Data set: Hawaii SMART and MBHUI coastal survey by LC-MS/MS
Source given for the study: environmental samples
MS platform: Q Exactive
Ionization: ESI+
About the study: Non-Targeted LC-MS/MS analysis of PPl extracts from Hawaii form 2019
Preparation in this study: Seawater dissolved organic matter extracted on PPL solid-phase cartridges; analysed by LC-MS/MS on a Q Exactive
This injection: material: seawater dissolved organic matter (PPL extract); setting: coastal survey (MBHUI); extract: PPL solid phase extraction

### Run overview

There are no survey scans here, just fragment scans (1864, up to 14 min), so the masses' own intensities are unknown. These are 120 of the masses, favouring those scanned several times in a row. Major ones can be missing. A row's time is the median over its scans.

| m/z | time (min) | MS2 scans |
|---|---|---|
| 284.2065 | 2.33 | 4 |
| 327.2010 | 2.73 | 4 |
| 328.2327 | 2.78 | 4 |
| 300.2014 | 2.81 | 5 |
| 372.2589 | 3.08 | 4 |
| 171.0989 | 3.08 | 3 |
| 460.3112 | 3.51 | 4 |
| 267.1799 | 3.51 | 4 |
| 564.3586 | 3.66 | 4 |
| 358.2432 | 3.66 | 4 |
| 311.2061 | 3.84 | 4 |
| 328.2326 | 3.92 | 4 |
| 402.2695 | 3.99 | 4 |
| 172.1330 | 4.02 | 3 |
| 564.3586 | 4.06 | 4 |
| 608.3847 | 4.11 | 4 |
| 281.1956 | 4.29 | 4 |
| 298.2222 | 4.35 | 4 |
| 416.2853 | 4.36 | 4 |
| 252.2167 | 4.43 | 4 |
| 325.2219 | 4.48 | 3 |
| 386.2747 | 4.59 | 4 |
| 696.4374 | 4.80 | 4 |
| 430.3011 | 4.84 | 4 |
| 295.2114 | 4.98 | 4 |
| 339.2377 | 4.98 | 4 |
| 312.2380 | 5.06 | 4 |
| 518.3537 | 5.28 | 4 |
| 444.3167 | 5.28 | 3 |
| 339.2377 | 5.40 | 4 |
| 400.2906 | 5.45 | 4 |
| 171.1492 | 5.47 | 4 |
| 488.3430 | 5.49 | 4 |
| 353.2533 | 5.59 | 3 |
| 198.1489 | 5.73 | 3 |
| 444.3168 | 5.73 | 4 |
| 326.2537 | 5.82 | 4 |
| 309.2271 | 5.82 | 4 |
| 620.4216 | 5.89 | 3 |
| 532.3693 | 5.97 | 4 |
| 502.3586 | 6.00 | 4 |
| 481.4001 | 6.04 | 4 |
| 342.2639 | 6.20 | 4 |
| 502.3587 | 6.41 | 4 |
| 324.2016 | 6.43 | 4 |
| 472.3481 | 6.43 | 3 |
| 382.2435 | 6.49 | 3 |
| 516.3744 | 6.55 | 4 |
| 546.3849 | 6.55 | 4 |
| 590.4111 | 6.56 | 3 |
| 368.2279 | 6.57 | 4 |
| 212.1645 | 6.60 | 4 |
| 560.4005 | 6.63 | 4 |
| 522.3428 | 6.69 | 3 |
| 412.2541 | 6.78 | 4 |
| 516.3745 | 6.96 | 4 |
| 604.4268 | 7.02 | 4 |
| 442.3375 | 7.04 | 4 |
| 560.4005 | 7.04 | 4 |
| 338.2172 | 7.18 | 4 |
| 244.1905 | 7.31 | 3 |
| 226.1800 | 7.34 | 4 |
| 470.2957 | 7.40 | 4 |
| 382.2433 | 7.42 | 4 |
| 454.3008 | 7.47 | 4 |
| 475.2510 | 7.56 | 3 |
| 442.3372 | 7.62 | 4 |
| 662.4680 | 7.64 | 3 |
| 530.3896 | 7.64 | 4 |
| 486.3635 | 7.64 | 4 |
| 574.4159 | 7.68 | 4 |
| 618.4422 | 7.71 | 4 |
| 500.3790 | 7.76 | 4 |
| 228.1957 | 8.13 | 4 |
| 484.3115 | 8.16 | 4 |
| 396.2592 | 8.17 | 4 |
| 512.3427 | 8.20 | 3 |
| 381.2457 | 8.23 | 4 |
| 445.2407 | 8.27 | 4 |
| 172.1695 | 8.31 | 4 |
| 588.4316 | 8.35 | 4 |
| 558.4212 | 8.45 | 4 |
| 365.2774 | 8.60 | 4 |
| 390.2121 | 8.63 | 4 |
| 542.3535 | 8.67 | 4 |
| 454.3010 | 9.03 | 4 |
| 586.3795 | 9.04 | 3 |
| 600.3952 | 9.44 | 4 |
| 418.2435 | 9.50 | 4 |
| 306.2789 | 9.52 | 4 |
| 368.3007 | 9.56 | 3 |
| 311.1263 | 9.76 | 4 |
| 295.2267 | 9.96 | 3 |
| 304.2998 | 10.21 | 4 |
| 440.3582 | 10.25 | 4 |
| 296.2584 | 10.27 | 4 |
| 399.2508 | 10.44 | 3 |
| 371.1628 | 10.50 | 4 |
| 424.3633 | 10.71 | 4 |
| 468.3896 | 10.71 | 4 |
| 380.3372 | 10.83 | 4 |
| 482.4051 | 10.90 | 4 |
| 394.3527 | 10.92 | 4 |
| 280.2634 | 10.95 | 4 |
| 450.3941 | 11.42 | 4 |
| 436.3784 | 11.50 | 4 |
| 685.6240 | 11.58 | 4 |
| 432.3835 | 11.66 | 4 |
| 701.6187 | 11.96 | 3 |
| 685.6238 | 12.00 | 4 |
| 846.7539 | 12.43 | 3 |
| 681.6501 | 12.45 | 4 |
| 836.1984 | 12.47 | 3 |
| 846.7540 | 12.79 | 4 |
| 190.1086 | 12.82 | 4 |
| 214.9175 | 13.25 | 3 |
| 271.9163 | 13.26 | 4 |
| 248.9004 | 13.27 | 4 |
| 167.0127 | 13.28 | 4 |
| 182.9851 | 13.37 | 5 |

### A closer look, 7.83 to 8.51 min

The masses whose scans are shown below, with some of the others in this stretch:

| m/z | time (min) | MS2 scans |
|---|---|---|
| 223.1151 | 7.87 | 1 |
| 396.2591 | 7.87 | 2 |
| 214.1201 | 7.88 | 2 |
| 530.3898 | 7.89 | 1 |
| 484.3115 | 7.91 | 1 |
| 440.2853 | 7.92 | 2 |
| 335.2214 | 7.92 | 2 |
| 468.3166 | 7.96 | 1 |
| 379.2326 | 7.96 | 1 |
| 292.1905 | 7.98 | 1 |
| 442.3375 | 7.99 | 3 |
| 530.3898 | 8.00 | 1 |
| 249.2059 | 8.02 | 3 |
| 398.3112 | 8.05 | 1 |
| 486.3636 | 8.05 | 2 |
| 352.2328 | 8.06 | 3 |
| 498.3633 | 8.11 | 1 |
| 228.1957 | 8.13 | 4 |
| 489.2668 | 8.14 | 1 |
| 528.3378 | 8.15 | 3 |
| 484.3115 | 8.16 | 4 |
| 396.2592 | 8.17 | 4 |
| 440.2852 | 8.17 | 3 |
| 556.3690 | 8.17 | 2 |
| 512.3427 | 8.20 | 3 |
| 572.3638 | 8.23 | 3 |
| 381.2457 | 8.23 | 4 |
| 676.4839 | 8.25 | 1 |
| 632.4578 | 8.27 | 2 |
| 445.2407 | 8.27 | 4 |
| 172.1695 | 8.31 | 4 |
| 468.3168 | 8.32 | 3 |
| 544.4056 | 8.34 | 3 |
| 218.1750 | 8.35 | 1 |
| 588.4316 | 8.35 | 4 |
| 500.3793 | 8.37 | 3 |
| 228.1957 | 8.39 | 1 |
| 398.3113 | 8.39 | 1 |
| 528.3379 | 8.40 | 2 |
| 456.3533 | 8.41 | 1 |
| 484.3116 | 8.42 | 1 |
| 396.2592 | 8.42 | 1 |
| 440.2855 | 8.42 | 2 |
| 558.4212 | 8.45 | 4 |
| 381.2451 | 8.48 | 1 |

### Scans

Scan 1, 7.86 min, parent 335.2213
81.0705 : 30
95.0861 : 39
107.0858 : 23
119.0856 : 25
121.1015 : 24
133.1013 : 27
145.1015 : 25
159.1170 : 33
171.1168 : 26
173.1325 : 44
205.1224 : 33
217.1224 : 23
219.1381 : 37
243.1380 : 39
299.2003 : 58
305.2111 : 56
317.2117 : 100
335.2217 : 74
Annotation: Ion C20H31O4+, likely [M+H]+ of C20H30O4; structure open. (p = 0.81).
Annotated peaks: 81.0705 C6H9+; 95.0861 C7H11+; 107.0858 C8H11+; 119.0856 C9H11+; 121.1015 C9H13+; 133.1013 C10H13+; 145.1015 C11H13+; 159.1170 C12H15+; 171.1168 C13H15+; 173.1325 C13H17+; 205.1224 C13H17O2+; 217.1224 C14H17O2+; 219.1381 C14H19O2+; 305.2111 C19H29O3+ (loss of CH2O); 317.2117 C20H29O3+ (loss of H2O); 335.2217 precursor

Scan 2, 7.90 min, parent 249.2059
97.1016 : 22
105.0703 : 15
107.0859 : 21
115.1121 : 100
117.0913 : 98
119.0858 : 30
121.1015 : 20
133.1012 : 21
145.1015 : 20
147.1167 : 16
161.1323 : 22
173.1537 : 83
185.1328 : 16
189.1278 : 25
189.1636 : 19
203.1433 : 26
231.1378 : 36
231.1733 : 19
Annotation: Ion C13H29O4+, likely [M+H]+ of C13H28O4; structure open. (p = 0.96). Likely class: Organooxygen compounds.
Annotated peaks: 97.1016 C7H13+; 105.0703 C8H9+; 107.0859 C8H11+; 115.1121 C7H15O+; 117.0913 C6H13O2+; 119.0858 C9H11+; 121.1015 C9H13+; 133.1012 C10H13+; 147.1167 C11H15+; 161.1323 C12H17+; 173.1537 C10H21O2+ (loss of C3H8O2)

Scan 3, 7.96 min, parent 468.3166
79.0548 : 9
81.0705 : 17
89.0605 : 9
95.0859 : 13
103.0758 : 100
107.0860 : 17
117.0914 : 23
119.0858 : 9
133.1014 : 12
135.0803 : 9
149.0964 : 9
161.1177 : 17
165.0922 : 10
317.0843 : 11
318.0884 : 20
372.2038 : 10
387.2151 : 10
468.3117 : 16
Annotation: Tentative formulas, best first: C22H46NO9+, score 0.59. Top candidate: [M+NH4]+ of C22H42O9. Assuming C22H46NO9+: fragment formulas: 165.0922 C10H13O2+, 161.1177 C8H17O3+, 149.0964 C10H13O+, 135.0803 C9H11O+, 133.1014 C10H13+, 119.0858 C9H11+, 117.0914 C6H13O2+, 107.0860 C8H11+, 103.0758 C5H11O2+, 95.0859 C7H11+, 89.0605 C4H9O2+, 81.0705 C6H9+, 79.0548 C6H7+.

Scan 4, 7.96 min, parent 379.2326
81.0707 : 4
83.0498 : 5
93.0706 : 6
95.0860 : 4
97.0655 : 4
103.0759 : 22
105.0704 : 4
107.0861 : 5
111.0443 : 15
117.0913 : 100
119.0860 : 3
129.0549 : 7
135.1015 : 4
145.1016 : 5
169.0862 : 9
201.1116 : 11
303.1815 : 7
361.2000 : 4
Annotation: Ion formula probably C18H35O8+. (p = 0.59).
Annotated peaks: 83.0498 C5H7O+; 93.0706 C7H9+; 95.0860 C7H11+; 103.0759 C5H11O2+; 107.0861 C8H11+; 111.0443 C6H7O2+; 117.0913 C6H13O2+; 129.0549 C6H9O3+; 145.1016 C11H13+; 169.0862 C9H13O3+; 303.1815 C15H27O6+ (loss of C3H8O2)
Structure candidates for C18H34O8 [M+H]+, most likely first: C=C(CCOCCOCCOCC)C(=O)OCCOCCOCCOC 0.14; bis[2,2-bis(hydroxymethyl)butyl] hexanedioate, CCC(CO)(CO)COC(=O)CCCCC(=O)OCC(CC)(CO)CO 0.08; bis(1,1-diethoxyethyl) hexanedioate, CCOC(C)(OCC)OC(=O)CCCCC(=O)OC(C)(OCC)OCC 0.04; something else 0.74

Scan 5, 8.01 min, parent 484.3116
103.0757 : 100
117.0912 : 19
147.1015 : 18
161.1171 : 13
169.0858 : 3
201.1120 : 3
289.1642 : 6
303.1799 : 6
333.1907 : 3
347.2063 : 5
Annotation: Ion C22H46NO10+, likely [M+NH4]+ of C22H42O10; structure open. (p = 0.95).
Annotated peaks: 103.0757 C5H11O2+; 117.0912 C6H13O2+; 147.1015 C7H15O3+; 161.1171 C8H17O3+

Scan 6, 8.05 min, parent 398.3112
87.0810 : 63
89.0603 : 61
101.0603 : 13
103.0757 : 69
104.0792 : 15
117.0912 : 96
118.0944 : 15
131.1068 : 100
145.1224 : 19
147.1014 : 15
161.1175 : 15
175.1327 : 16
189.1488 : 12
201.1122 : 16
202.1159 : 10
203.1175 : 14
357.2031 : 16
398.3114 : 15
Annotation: Ion C19H44NO7+, likely [M+NH4]+ of C19H40O7; structure open. (p = 0.90). Likely class: Organooxygen compounds.
Annotated peaks: 87.0810 C5H11O+; 89.0603 C4H9O2+; 101.0603 C5H9O2+; 103.0757 C5H11O2+; 117.0912 C6H13O2+; 131.1068 C7H15O2+; 145.1224 C8H17O2+; 147.1014 C7H15O3+; 161.1175 C8H17O3+; 175.1327 C9H19O3+; 189.1488 C10H21O3+; 201.1122 C10H17O4+; 398.3114 precursor
Structure candidates for C19H40O7 [M+NH4]+, most likely first: CCCCOCCOCCOCCOCCOCCOCCOCCC 0.19; something else 0.81

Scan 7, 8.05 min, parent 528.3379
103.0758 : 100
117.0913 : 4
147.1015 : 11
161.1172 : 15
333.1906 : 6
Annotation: Ion C24H50NO11+, likely [M+NH4]+ of C24H46O11; structure open. (p = 0.99).
Annotated peaks: 103.0758 C5H11O2+; 117.0913 C6H13O2+; 147.1015 C7H15O3+; 161.1172 C8H17O3+

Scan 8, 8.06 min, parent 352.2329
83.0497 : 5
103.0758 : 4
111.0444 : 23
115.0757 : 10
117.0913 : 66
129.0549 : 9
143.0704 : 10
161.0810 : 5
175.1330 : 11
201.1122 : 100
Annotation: Ion formula probably C16H34NO7+. Some main peaks are unassigned, so the spectrum may be mixed.

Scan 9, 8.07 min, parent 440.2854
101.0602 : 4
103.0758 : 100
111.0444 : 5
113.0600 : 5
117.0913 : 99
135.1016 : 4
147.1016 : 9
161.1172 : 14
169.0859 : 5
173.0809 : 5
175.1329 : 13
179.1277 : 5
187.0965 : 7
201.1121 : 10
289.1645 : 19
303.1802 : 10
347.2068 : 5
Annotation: Ion C20H42NO9+, likely [M+NH4]+ of C20H38O9; structure open. (p = 0.95).
Annotated peaks: 103.0758 C5H11O2+; 111.0444 C6H7O2+; 113.0600 C6H9O2+; 117.0913 C6H13O2+; 147.1016 C7H15O3+; 161.1172 C8H17O3+; 169.0859 C9H13O3+; 173.0809 C8H13O4+; 175.1329 C9H19O3+; 179.1277 C8H19O4+; 187.0965 C9H15O4+; 201.1121 C10H17O4+; 347.2068 C17H31O7+

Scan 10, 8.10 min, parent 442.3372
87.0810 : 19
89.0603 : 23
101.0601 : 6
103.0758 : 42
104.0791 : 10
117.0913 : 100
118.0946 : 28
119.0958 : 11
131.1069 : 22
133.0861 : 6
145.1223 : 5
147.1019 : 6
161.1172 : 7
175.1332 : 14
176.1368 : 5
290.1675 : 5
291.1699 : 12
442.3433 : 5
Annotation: Ion C21H48NO8+, likely [M+NH4]+ of C21H44O8; structure open. (p = 0.93). Likely class: Organooxygen compounds.
Annotated peaks: 87.0810 C5H11O+; 89.0603 C4H9O2+; 101.0601 C5H9O2+; 103.0758 C5H11O2+; 117.0913 C6H13O2+; 131.1069 C7H15O2+; 133.0861 C6H13O3+; 145.1223 C8H17O2+; 147.1019 C7H15O3+; 161.1172 C8H17O3+; 175.1332 C9H19O3+; 442.3433 precursor

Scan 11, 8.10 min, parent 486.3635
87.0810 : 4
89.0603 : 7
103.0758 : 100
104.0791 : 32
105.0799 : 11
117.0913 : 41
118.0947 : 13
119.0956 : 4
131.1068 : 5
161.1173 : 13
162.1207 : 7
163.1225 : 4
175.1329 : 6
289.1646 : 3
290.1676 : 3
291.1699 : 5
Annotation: Ion C23H52NO9+, likely [M+NH4]+ of C23H48O9; structure open. A better scan would help confirm this. (p = 0.92).
Annotated peaks: 87.0810 C5H11O+; 89.0603 C4H9O2+; 103.0758 C5H11O2+; 117.0913 C6H13O2+; 131.1068 C7H15O2+; 161.1173 C8H17O3+; 175.1329 C9H19O3+
Structure candidates for C23H48O9 [M+NH4]+, most likely first: CCCCOCCOCCOCCOCCOCCOCCOCCOCCOCCC (in silico) 0.09; CCCCOCCOCCOCCOCCOCCOCCOCCOCCOC(C)C 0.07; something else 0.84

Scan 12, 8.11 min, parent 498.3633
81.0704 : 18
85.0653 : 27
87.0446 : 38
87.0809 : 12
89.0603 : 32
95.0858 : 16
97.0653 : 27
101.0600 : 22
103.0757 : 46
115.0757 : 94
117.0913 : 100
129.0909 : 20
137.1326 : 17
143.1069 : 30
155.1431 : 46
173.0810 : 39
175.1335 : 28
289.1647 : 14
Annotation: Ion C24H52NO9+, likely [M+NH4]+ of C24H48O9; structure open. A better scan would help confirm this. (p = 0.82).
Annotated peaks: 81.0704 C6H9+; 85.0653 C5H9O+; 87.0446 C4H7O2+; 87.0809 C5H11O+; 89.0603 C4H9O2+; 95.0858 C7H11+; 97.0653 C6H9O+; 101.0600 C5H9O2+; 103.0757 C5H11O2+; 115.0757 C6H11O2+; 117.0913 C6H13O2+; 129.0909 C7H13O2+; 137.1326 C10H17+; 143.1069 C8H15O2+; 155.1431 C10H19O+; 173.0810 C8H13O4+; 175.1335 C9H19O3+

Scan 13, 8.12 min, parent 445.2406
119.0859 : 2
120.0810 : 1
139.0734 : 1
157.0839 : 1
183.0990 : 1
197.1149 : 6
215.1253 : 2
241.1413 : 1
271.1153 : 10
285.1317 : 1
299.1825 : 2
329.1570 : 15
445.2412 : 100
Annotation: Ion C20H38NaO9+, likely [M+Na]+ of C20H38O9; structure open. This ion alone may not settle the call. (p = 0.88).
Annotated peaks: 119.0859 C9H11+; 139.0734 C6H12NaO2+; 157.0839 C6H14NaO3+; 183.0990 C8H16NaO3+; 197.1149 C9H18NaO3+; 215.1253 C9H20NaO4+; 271.1153 C11H20NaO6+; 285.1317 C12H22NaO6+; 445.2412 precursor

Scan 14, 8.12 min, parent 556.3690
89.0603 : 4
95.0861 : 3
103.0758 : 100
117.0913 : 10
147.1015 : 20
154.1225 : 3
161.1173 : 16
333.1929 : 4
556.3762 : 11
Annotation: Ion formula probably C26H54NO11+. (p = 0.51).
Annotated peaks: 89.0603 C4H9O2+; 103.0758 C5H11O2+; 117.0913 C6H13O2+; 147.1015 C7H15O3+; 161.1173 C8H17O3+; 556.3762 precursor

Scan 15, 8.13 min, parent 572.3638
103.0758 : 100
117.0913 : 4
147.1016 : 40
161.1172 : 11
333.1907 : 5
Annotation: Ion C26H54NO12+, likely [M+NH4]+ of C26H50O12; structure open. (p = 0.99).
Annotated peaks: 103.0758 C5H11O2+; 117.0913 C6H13O2+; 147.1016 C7H15O3+; 161.1172 C8H17O3+
Structure candidates for C26H50O12 [M+NH4]+, most likely first: C#CCOCCOCCOCCOCCOCCOCCOCCOCCOCCOCCOCCOC 0.12; something else 0.88

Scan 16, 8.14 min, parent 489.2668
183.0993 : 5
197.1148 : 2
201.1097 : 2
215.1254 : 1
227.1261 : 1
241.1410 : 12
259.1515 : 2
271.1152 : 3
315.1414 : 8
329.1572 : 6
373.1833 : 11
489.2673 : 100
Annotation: Comes out with scan 5, and the two masses fit one molecule, C22H42O10, as [M+NH4]+ there and [M+Na]+ here. That would make the ion C22H42NaO10+.
Annotated peaks: 183.0993 C8H16NaO3+; 197.1148 C9H18NaO3+; 201.1097 C8H18NaO4+; 215.1254 C9H20NaO4+; 227.1261 C10H20NaO4+; 241.1410 C11H22NaO4+; 259.1515 C11H24NaO5+; 271.1152 C11H20NaO6+; 315.1414 C13H24NaO7+; 329.1572 C14H26NaO7+; 373.1833 C16H30NaO8+; 489.2673 precursor

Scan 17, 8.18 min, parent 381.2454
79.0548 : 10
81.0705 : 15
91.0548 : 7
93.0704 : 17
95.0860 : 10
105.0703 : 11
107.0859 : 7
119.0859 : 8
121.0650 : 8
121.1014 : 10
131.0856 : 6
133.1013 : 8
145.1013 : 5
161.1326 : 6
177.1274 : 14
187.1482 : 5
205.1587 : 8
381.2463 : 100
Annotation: Tentative formulas, best first: C22H37O3S+, score 0.47. Small ions: 161.1326 C12H17+, 145.1013 C11H13+, 133.1013 C10H13+, 131.0856 C10H11+, 121.1014 C9H13+, 121.0650 C8H9O+, 119.0859 C9H11+, 107.0859 C8H11+, 105.0703 C8H9+, 95.0860 C7H11+, 93.0704 C7H9+, 91.0548 C7H7+, 81.0705 C6H9+, 79.0548 C6H7+.

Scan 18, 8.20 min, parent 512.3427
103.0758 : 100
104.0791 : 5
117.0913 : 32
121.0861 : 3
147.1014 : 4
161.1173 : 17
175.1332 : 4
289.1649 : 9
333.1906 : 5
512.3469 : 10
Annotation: Tentative formulas, best first: C24H50NO10+, score 0.67. Top candidate: [M+NH4]+ of C24H46O10. Assuming C24H50NO10+: assigned product ions: 175.1332 C9H19O3+, 161.1173 C8H17O3+, 147.1014 C7H15O3+, 117.0913 C6H13O2+, 103.0758 C5H11O2+.

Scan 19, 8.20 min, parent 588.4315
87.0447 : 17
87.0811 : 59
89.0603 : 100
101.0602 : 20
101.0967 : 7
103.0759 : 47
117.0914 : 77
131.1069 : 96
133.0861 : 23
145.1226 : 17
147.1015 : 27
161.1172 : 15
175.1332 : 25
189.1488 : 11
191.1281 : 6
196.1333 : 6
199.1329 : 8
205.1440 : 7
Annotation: Ion C28H62NO11+, likely [M+NH4]+ of C28H58O11; structure open. (p = 0.97).
Annotated peaks: 87.0447 C4H7O2+; 87.0811 C5H11O+; 89.0603 C4H9O2+; 101.0602 C5H9O2+; 101.0967 C6H13O+; 103.0759 C5H11O2+; 117.0914 C6H13O2+; 131.1069 C7H15O2+; 133.0861 C6H13O3+; 145.1226 C8H17O2+; 147.1015 C7H15O3+; 161.1172 C8H17O3+; 175.1332 C9H19O3+; 189.1488 C10H21O3+; 191.1281 C9H19O4+; 196.1333 C11H18NO2+; 199.1329 C11H19O3+; 205.1440 C10H21O4+
Structure candidates for C28H58O11 [M+NH4]+, most likely first: CCCCOCCOCCOCCOCCOCCOCCOCCOCCOCCOCCOCCCC 0.10; something else 0.90

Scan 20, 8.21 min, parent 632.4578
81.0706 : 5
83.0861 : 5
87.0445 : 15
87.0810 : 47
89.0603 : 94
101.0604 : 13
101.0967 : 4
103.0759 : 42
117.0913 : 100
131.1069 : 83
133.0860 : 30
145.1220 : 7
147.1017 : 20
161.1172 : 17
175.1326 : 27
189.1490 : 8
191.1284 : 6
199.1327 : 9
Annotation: Ion C30H66NO12+, likely [M+NH4]+ of C30H62O12; structure open. (p = 0.90). Likely class: Organooxygen compounds.
Annotated peaks: 81.0706 C6H9+; 83.0861 C6H11+; 87.0445 C4H7O2+; 87.0810 C5H11O+; 89.0603 C4H9O2+; 101.0604 C5H9O2+; 101.0967 C6H13O+; 103.0759 C5H11O2+; 117.0913 C6H13O2+; 131.1069 C7H15O2+; 133.0860 C6H13O3+; 145.1220 C8H17O2+; 147.1017 C7H15O3+; 161.1172 C8H17O3+; 175.1326 C9H19O3+; 189.1490 C10H21O3+; 191.1284 C9H19O4+; 199.1327 C11H19O3+

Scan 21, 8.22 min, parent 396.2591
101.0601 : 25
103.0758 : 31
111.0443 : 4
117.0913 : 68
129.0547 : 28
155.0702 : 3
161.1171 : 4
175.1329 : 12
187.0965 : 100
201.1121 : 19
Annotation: Ion C18H38NO8+, likely [M+NH4]+ of C18H34O8; structure open. (p = 0.97).
Annotated peaks: 101.0601 C5H9O2+; 103.0758 C5H11O2+; 117.0913 C6H13O2+; 129.0547 C6H9O3+; 175.1329 C9H19O3+; 187.0965 C9H15O4+; 201.1121 C10H17O4+

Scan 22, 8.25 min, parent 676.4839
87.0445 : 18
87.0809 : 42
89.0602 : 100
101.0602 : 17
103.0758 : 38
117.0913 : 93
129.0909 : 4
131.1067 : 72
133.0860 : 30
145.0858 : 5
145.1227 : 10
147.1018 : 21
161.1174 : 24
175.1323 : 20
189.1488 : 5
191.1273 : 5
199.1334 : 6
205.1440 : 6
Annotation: Ion C32H70NO13+, likely [M+NH4]+ of C32H66O13; structure open. (p = 0.78). Likely class: Organooxygen compounds.
Annotated peaks: 87.0445 C4H7O2+; 87.0809 C5H11O+; 89.0602 C4H9O2+; 101.0602 C5H9O2+; 103.0758 C5H11O2+; 117.0913 C6H13O2+; 129.0909 C7H13O2+; 131.1067 C7H15O2+; 133.0860 C6H13O3+; 145.0858 C7H13O3+; 145.1227 C8H17O2+; 147.1018 C7H15O3+; 161.1174 C8H17O3+; 189.1488 C10H21O3+; 199.1334 C11H19O3+; 205.1440 C10H21O4+
Structure candidates for C32H66O13 [M+NH4]+, most likely first: CCCCCCCCOCCOCCOCCOCCOCCOCCOCCOCCOCCOCCOCCOCCO 0.44; something else 0.56

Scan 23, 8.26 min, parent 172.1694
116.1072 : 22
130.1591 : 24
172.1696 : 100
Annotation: Ion C10H22NO+, likely [M+H]+ of C10H21NO; structure open. (p = 0.99). Likely class: Carboxylic acids and derivatives.
Annotated peaks: 116.1072 C6H14NO+ (loss of C4H8); 130.1591 C8H20N+ (loss of C2H2O); 172.1696 precursor
Structure candidates for C10H21NO [M+H]+, most likely first: N,N-Dibutylacetamide, CCCCN(CCCC)C(C)=O 0.39; something else 0.61

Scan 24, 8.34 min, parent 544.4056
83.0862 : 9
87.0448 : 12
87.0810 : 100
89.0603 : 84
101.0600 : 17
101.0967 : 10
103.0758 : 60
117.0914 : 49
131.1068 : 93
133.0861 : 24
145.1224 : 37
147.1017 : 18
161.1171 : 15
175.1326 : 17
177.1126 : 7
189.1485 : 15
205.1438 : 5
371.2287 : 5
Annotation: Ion C26H58NO10+, likely [M+NH4]+ of C26H54O10; structure open. (p = 0.91). Likely class: Organooxygen compounds.
Annotated peaks: 83.0862 C6H11+; 87.0448 C4H7O2+; 87.0810 C5H11O+; 89.0603 C4H9O2+; 101.0600 C5H9O2+; 101.0967 C6H13O+; 103.0758 C5H11O2+; 117.0914 C6H13O2+; 131.1068 C7H15O2+; 133.0861 C6H13O3+; 145.1224 C8H17O2+; 147.1017 C7H15O3+; 161.1171 C8H17O3+; 175.1326 C9H19O3+; 177.1126 C8H17O4+; 189.1485 C10H21O3+; 205.1438 C10H21O4+; 371.2287 C16H35O9+

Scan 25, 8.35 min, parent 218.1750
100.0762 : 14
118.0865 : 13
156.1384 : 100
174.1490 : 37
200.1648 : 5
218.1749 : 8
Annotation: The ion is C11H24NO3+. (p = 1.00).
Annotated peaks: 100.0762 C5H10NO+; 118.0865 C5H12NO2+; 156.1384 C9H18NO+ (loss of C2H6O2); 174.1490 C9H20NO2+ (loss of C2H4O); 200.1648 C11H22NO2+ (loss of H2O); 218.1749 precursor

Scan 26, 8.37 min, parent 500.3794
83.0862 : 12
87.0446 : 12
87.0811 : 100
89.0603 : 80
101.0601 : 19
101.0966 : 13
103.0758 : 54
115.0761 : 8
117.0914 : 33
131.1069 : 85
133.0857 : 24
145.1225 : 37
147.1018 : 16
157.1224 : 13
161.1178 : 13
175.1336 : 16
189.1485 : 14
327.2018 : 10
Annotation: Ion C24H54NO9+, likely [M+NH4]+ of C24H50O9; structure open. (p = 0.96). Likely class: Organooxygen compounds.
Annotated peaks: 83.0862 C6H11+; 87.0446 C4H7O2+; 87.0811 C5H11O+; 89.0603 C4H9O2+; 101.0601 C5H9O2+; 101.0966 C6H13O+; 103.0758 C5H11O2+; 115.0761 C6H11O2+; 117.0914 C6H13O2+; 131.1069 C7H15O2+; 133.0857 C6H13O3+; 145.1225 C8H17O2+; 147.1018 C7H15O3+; 157.1224 C9H17O2+; 161.1178 C8H17O3+; 175.1336 C9H19O3+; 189.1485 C10H21O3+; 327.2018 C14H31O8+

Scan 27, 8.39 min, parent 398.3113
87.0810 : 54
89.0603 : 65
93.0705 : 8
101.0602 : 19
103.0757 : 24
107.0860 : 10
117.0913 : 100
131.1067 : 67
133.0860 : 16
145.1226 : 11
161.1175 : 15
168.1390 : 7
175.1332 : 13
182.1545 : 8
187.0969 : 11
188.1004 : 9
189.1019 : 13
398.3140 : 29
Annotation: Ion C19H44NO7+, likely [M+NH4]+ of C19H40O7; structure open. (p = 0.90). Likely class: Organooxygen compounds.
Annotated peaks: 87.0810 C5H11O+; 89.0603 C4H9O2+; 93.0705 C7H9+; 101.0602 C5H9O2+; 103.0757 C5H11O2+; 107.0860 C8H11+; 117.0913 C6H13O2+; 131.1067 C7H15O2+; 133.0860 C6H13O3+; 145.1226 C8H17O2+; 161.1175 C8H17O3+; 168.1390 C10H18NO+; 175.1332 C9H19O3+; 182.1545 C11H20NO+; 187.0969 C9H15O4+; 398.3140 precursor
Structure candidates for C19H40O7 [M+NH4]+, most likely first: CCCCOCCOCCOCCOCCOCCOCCOCCC 0.19; something else 0.81

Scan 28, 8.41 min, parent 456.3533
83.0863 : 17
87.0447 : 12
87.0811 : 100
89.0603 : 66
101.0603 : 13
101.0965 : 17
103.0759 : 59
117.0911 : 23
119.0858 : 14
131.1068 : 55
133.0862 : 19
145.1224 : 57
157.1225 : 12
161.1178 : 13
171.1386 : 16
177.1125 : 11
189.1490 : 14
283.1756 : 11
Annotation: Ion C22H50NO8+, likely [M+NH4]+ of C22H46O8; structure open. (p = 0.94). Likely class: Organooxygen compounds.
Annotated peaks: 83.0863 C6H11+; 87.0447 C4H7O2+; 87.0811 C5H11O+; 89.0603 C4H9O2+; 101.0603 C5H9O2+; 101.0965 C6H13O+; 103.0759 C5H11O2+; 117.0911 C6H13O2+; 119.0858 C9H11+; 131.1068 C7H15O2+; 133.0862 C6H13O3+; 145.1224 C8H17O2+; 157.1225 C9H17O2+; 161.1178 C8H17O3+; 171.1386 C10H19O2+; 177.1125 C8H17O4+; 189.1490 C10H21O3+; 283.1756 C12H27O7+

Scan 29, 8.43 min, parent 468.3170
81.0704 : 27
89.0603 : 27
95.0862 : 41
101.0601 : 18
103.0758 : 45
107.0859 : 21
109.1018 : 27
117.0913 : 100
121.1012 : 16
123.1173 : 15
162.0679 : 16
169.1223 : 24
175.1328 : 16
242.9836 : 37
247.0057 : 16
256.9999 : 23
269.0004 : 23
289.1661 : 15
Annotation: Tentative formulas, best first: C22H46NO9+, score 0.33. Small ions: 123.1173 C9H15+, 121.1012 C9H13+, 117.0913 C6H13O2+, 109.1018 C8H13+, 107.0859 C8H11+, 103.0758 C5H11O2+, 101.0601 C5H9O2+, 95.0862 C7H11+, 89.0603 C4H9O2+, 81.0704 C6H9+.

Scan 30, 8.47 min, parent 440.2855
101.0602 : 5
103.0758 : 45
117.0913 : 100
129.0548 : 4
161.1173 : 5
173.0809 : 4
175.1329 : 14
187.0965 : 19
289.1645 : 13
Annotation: Ion C20H42NO9+, likely [M+NH4]+ of C20H38O9; structure open. (p = 0.97).
Annotated peaks: 101.0602 C5H9O2+; 103.0758 C5H11O2+; 117.0913 C6H13O2+; 129.0548 C6H9O3+; 161.1173 C8H17O3+; 175.1329 C9H19O3+; 187.0965 C9H15O4+

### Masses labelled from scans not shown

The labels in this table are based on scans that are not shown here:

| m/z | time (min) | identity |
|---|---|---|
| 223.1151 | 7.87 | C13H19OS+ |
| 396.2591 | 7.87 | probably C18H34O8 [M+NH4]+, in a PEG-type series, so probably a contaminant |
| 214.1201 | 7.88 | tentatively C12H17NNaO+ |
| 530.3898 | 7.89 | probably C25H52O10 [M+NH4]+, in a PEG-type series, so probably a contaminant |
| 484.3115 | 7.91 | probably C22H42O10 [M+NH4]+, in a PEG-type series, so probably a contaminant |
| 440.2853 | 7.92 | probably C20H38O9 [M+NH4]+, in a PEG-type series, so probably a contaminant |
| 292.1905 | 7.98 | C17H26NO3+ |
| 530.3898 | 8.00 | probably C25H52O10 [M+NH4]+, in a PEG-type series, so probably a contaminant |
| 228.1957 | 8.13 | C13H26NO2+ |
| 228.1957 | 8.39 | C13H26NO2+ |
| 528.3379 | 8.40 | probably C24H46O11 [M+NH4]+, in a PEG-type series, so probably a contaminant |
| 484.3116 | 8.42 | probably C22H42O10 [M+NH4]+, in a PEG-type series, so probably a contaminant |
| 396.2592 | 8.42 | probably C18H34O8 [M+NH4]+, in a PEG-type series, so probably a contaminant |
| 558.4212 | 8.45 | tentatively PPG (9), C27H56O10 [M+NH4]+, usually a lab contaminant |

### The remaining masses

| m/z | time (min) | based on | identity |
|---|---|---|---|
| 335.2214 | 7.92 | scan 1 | probably C20H30O4 [M+H]+ |
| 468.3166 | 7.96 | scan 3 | unassigned |
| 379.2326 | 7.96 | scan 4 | tentatively C18H35O8+ |
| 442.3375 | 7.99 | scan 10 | probably C21H44O8 [M+NH4]+, in a PEG-type series, so probably a contaminant |
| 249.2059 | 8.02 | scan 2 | probably C13H28O4 [M+H]+ |
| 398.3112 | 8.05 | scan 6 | probably C19H40O7 [M+NH4]+, in a PEG-type series, so probably a contaminant |
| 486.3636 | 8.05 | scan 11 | probably C23H48O9 [M+NH4]+, in a PEG-type series, so probably a contaminant |
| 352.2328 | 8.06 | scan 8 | tentatively C16H34NO7+ (the spectrum may be mixed), in a PEG-type series, so probably a contaminant |
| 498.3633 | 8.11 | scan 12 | probably C24H48O9 [M+NH4]+ |
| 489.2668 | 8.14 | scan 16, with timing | probably [M+Na]+ of the molecule that gives 484.3115 (C22H42O10), in a PEG-type series, so probably a contaminant |
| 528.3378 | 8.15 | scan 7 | probably C24H46O11 [M+NH4]+, in a PEG-type series, so probably a contaminant |
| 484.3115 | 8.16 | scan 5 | probably C22H42O10 [M+NH4]+, in a PEG-type series, so probably a contaminant |
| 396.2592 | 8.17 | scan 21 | probably C18H34O8 [M+NH4]+, in a PEG-type series, so probably a contaminant |
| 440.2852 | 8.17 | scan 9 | probably C20H38O9 [M+NH4]+, in a PEG-type series, so probably a contaminant |
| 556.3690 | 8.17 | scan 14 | tentatively C26H54NO11+ |
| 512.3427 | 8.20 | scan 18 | unassigned |
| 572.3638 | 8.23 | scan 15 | probably C26H50O12 [M+NH4]+, in a PEG-type series, so probably a contaminant |
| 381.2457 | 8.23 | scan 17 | unassigned |
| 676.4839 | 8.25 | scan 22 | probably C32H66O13 [M+NH4]+, in a PEG-type series, so probably a contaminant |
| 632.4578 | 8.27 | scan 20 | probably C30H62O12 [M+NH4]+, in a PEG-type series, so probably a contaminant |
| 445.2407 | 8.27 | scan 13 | probably C20H38O9 [M+Na]+ |
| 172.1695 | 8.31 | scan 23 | probably C10H21NO [M+H]+ |
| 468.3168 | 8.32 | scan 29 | unassigned |
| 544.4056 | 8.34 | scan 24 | probably C26H54O10 [M+NH4]+, in a PEG-type series, so probably a contaminant |
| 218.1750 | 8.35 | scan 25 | C11H24NO3+ |
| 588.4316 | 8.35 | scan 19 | probably C28H58O11 [M+NH4]+, in a PEG-type series, so probably a contaminant |
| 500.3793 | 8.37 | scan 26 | probably C24H50O9 [M+NH4]+, in a PEG-type series, so probably a contaminant |
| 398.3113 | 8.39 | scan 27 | probably C19H40O7 [M+NH4]+, in a PEG-type series, so probably a contaminant |
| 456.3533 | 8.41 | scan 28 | probably C22H46O8 [M+NH4]+, in a PEG-type series, so probably a contaminant |
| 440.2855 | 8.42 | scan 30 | probably C20H38O9 [M+NH4]+, in a PEG-type series, so probably a contaminant |
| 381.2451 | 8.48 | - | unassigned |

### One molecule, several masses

- At 8.16 min, 2 masses probably come from one molecule, C22H42O10, in a PEG-type series, so probably a contaminant: 484.3115 [M+NH4]+ and 489.2668 [M+Na]+.